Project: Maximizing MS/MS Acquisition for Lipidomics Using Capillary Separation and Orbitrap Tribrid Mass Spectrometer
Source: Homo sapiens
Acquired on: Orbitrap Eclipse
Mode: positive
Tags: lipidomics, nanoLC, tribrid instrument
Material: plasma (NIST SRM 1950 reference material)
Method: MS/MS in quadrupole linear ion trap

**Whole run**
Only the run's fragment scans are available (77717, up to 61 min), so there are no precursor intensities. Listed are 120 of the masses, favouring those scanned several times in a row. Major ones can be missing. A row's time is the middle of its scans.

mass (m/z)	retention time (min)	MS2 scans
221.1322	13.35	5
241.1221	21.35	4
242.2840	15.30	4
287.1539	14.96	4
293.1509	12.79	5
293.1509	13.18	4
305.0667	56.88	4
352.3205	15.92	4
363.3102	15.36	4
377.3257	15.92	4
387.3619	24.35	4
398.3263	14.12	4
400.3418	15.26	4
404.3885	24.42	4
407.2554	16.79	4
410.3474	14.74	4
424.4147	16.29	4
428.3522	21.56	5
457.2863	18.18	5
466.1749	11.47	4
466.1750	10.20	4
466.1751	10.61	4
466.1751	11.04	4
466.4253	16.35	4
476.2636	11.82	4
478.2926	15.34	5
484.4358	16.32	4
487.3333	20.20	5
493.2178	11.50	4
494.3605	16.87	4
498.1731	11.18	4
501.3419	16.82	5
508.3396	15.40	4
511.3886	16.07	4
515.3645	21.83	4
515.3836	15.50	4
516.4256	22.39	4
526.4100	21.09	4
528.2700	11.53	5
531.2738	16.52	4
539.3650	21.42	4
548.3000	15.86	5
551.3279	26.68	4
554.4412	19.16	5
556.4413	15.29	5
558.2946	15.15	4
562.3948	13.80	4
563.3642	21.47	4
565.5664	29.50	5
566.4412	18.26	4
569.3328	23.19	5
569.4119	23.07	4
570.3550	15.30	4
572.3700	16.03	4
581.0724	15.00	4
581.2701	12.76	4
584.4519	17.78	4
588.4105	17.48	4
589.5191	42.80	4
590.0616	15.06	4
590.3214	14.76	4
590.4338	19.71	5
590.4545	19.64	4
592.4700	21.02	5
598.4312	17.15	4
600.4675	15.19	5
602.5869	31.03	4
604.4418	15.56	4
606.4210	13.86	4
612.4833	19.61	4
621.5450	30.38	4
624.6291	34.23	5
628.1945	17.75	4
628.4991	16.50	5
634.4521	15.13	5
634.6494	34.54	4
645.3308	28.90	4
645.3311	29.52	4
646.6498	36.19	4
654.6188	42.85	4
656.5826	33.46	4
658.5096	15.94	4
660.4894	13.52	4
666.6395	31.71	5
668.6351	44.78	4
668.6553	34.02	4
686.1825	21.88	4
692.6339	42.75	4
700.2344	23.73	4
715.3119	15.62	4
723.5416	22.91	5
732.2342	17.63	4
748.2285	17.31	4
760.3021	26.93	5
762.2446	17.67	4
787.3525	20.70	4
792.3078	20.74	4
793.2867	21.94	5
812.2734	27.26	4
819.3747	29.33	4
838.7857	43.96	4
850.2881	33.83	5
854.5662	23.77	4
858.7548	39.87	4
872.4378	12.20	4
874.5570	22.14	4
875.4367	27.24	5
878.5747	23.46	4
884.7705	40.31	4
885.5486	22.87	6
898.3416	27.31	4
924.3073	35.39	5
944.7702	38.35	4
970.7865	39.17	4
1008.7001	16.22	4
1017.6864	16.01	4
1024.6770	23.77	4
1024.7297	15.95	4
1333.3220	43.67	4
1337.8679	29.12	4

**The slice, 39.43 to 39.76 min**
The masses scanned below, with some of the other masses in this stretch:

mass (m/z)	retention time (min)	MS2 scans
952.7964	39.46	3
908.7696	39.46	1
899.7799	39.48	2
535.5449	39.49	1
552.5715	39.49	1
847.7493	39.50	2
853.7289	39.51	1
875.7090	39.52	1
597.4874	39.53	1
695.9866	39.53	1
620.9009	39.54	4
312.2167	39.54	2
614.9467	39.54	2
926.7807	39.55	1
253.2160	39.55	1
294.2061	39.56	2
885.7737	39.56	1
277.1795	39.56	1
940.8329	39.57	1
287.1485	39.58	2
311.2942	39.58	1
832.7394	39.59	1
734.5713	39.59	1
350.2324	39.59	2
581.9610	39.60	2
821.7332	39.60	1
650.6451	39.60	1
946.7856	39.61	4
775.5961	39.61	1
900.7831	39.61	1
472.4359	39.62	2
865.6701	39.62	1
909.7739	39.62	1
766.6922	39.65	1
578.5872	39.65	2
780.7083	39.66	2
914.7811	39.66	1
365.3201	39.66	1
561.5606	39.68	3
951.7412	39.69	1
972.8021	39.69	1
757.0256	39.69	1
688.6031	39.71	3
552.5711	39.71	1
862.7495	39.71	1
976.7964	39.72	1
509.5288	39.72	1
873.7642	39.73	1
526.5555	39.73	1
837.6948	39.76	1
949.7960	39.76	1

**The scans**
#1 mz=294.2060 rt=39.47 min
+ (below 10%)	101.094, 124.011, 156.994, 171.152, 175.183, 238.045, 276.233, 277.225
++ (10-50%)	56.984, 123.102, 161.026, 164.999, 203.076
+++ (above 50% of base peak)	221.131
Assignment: Tentative composition C17H28NO3+. A better scan would help confirm this. Much of the strong signal is not assigned to this ion.

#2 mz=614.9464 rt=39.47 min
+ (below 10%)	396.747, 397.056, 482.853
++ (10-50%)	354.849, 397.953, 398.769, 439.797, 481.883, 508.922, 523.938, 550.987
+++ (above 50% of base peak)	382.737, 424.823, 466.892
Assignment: Likely inorganic or metal-containing ion. (p = 0.65)

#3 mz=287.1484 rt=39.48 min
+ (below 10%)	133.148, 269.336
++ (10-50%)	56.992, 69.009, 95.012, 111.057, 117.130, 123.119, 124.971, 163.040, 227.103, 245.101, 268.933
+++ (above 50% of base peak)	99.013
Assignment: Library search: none. No formula scored well. Losses from the precursor: C3H6 to 245.101.

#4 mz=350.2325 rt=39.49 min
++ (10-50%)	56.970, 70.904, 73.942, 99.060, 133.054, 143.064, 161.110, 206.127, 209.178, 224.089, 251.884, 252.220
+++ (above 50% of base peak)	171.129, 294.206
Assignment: Tentative composition C20H32NO4+. Much of the strong signal is not assigned to this ion.

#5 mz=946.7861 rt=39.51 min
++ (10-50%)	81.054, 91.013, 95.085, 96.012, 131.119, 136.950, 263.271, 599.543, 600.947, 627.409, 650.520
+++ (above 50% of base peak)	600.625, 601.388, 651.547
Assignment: Tentative composition C61H104NO6+. Much of the strong signal is not assigned to this ion.

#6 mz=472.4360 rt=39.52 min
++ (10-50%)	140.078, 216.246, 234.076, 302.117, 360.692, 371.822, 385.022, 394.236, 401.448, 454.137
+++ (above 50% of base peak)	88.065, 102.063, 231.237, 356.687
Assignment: Tentative composition C28H58NO4+. Much of the strong signal is not assigned to this ion.

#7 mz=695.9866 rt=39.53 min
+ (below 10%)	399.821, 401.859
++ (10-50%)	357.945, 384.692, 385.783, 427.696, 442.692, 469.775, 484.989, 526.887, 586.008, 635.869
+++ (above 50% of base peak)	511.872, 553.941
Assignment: Likely inorganic or metal-containing ion. (p = 0.65)

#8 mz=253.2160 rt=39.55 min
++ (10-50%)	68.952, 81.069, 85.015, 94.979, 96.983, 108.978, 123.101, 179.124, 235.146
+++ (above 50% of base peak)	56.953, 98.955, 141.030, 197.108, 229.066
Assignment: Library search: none. No formula scored well.

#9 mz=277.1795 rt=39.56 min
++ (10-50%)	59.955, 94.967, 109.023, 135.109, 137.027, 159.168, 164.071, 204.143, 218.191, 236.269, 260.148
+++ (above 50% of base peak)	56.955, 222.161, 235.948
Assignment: Tentative composition C17H25O3+. Much of the strong signal is not assigned to this ion.

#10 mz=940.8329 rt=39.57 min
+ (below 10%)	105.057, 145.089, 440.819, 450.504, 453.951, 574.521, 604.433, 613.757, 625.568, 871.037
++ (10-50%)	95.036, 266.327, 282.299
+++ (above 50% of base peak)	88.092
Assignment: Tentative composition C60H110NO6+. Much of the strong signal is not assigned to this ion.

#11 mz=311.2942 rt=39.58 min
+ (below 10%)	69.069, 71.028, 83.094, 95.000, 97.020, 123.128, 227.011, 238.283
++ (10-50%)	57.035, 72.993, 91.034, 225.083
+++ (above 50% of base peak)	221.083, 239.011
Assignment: Tentative composition C20H39O2+. Much of the strong signal is not assigned to this ion.

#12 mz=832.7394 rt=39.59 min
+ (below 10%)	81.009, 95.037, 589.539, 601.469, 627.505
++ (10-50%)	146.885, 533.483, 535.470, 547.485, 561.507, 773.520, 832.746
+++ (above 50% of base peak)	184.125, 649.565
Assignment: Tentative composition C52H98NO6+.

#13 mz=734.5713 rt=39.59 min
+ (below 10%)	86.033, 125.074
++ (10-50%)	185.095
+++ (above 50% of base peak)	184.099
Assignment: Tentative composition C40H81NO8P+. A better scan would help confirm this. Much of the strong signal is not assigned to this ion.

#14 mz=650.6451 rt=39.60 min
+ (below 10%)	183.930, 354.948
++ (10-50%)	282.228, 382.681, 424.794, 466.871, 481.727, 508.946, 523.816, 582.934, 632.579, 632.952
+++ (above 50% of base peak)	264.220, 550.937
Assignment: Likely inorganic or metal-containing ion. (p = 0.65)

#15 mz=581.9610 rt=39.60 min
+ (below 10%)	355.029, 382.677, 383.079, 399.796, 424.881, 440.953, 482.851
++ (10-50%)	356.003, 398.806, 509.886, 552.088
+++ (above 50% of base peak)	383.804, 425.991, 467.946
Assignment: Likely inorganic or metal-containing ion. (p = 0.65)

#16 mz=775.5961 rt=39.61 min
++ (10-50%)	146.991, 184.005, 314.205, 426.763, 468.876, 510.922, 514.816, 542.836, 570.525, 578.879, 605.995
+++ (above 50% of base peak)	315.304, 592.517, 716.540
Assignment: Probably PC 34:2, C42H80NO8P, as [M+NH4]+.

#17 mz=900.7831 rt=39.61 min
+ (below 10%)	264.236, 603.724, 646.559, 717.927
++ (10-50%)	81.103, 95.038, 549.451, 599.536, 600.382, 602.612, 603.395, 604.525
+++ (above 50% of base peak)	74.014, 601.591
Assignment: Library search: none. No formula scored well.

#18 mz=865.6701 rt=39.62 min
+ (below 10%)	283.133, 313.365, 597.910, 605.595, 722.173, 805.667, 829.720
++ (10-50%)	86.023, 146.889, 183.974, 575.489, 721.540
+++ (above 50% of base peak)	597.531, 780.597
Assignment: Tentative composition C53H94KO6+. This ion alone may not settle the call. Much of the strong signal is not assigned to this ion.

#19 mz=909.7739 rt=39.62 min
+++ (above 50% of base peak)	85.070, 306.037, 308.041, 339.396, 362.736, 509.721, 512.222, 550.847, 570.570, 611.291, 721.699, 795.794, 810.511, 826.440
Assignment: Tentative composition C58H102NO6+. What was isolated is the M+1 isotope of that ion.

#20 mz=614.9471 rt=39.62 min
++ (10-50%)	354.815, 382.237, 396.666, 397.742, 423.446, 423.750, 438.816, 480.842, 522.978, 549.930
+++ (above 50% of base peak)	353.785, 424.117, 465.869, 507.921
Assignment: Likely inorganic or metal-containing ion. (p = 0.65)

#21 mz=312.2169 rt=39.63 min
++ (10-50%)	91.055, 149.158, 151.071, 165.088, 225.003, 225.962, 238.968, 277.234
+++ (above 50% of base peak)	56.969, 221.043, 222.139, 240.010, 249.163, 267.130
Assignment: Tentative composition C17H30NO4+. Much of the strong signal is not assigned to this ion.

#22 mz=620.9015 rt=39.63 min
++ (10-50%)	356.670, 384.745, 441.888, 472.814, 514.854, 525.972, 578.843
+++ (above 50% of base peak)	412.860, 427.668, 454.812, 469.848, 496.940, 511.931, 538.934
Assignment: Likely inorganic or metal-containing ion. (p = 0.65)

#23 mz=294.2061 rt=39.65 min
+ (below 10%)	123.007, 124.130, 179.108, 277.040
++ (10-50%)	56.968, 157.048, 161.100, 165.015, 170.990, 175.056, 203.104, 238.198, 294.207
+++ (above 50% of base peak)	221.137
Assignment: Tentative composition C17H28NO3+. Much of the strong signal is not assigned to this ion.

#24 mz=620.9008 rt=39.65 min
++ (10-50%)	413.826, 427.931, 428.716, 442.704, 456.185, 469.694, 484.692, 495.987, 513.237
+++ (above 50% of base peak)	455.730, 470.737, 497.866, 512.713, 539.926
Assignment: Likely inorganic or metal-containing ion. (p = 0.65)

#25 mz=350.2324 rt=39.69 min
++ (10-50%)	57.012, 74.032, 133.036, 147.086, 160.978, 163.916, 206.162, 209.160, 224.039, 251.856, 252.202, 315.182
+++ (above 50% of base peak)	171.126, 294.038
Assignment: Tentative composition C20H32NO4+. A better scan would help confirm this. Much of the strong signal is not assigned to this ion.

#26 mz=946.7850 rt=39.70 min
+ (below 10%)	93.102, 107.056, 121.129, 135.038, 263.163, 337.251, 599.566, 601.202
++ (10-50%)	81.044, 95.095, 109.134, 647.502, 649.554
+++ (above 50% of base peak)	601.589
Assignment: Tentative composition C61H104NO6+.
Peaks: 649.554: C44H73O3+ | 647.502: C43H67O4+ | 601.589: C41H77O2+ | 337.251: C24H33O+ | 263.163: C16H23O3+

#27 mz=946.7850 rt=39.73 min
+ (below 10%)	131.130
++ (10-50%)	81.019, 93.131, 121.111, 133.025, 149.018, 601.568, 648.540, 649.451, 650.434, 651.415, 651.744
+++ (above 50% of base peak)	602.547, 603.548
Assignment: Ion formula C61H104NO6+; adduct and structure open. (p = 0.95). Likely class: Glycerolipids.
Peaks: 603.548: C43H71O+ | 602.547: C39H72NO3+ | 601.568: C44H73+

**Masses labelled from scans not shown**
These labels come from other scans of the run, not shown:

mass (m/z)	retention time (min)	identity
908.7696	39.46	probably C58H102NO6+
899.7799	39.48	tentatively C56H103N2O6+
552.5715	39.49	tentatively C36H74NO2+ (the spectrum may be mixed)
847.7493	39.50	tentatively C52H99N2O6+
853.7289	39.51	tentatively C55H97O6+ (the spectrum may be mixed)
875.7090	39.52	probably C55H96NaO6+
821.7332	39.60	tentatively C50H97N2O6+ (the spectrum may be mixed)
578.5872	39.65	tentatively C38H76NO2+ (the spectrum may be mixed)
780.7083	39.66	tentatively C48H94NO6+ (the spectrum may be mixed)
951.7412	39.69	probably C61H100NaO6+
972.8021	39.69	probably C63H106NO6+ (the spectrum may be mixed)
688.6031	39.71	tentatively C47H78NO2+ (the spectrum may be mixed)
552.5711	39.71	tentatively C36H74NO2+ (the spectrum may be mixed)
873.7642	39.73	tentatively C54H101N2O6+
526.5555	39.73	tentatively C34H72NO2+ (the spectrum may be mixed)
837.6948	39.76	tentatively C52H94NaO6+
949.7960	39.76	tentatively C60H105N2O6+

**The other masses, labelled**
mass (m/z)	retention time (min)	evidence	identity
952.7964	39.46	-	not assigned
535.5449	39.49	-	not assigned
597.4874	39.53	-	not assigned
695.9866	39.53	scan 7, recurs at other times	probably an inorganic or metal-containing ion (perhaps background, or a peak's tail)
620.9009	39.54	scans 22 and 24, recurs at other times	probably an inorganic or metal-containing ion (perhaps background, or a peak's tail)
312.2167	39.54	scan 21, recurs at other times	tentatively C17H30NO4+ (the spectrum may be mixed) (perhaps background, or a peak's tail)
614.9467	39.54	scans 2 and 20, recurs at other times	probably an inorganic or metal-containing ion (perhaps background, or a peak's tail)
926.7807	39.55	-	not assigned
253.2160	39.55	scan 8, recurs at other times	not assigned (perhaps background, or a peak's tail)
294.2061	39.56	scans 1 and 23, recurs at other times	tentatively C17H28NO3+ (the spectrum may be mixed) (perhaps background, or a peak's tail)
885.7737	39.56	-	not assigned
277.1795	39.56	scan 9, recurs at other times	tentatively C17H25O3+ (the spectrum may be mixed) (perhaps background, or a peak's tail)
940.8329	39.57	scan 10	tentatively C60H110NO6+ (the spectrum may be mixed)
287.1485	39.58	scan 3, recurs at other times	not assigned (perhaps background, or a peak's tail)
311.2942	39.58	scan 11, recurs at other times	tentatively C20H39O2+ (the spectrum may be mixed) (perhaps background, or a peak's tail)
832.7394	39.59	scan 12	tentatively C52H98NO6+
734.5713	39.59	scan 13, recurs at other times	tentatively C40H81NO8P+ (the spectrum may be mixed) (perhaps background, or a peak's tail)
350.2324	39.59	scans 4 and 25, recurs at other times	tentatively C20H32NO4+ (the spectrum may be mixed) (perhaps background, or a peak's tail)
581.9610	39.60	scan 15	probably an inorganic or metal-containing ion
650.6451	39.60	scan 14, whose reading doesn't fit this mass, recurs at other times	not assigned (perhaps background, or a peak's tail)
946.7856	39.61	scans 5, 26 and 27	tentatively C61H104NO6+ (the spectrum may be mixed)
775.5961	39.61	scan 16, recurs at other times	likely PC 34:2, C42H80NO8P [M+NH4]+ (perhaps background, or a peak's tail)
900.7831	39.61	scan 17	not assigned
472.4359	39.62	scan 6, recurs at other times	tentatively C28H58NO4+ (the spectrum may be mixed) (perhaps background, or a peak's tail)
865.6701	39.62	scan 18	tentatively C53H94KO6+ (the spectrum may be mixed)
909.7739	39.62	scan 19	perhaps an isotope peak of C58H102NO6+
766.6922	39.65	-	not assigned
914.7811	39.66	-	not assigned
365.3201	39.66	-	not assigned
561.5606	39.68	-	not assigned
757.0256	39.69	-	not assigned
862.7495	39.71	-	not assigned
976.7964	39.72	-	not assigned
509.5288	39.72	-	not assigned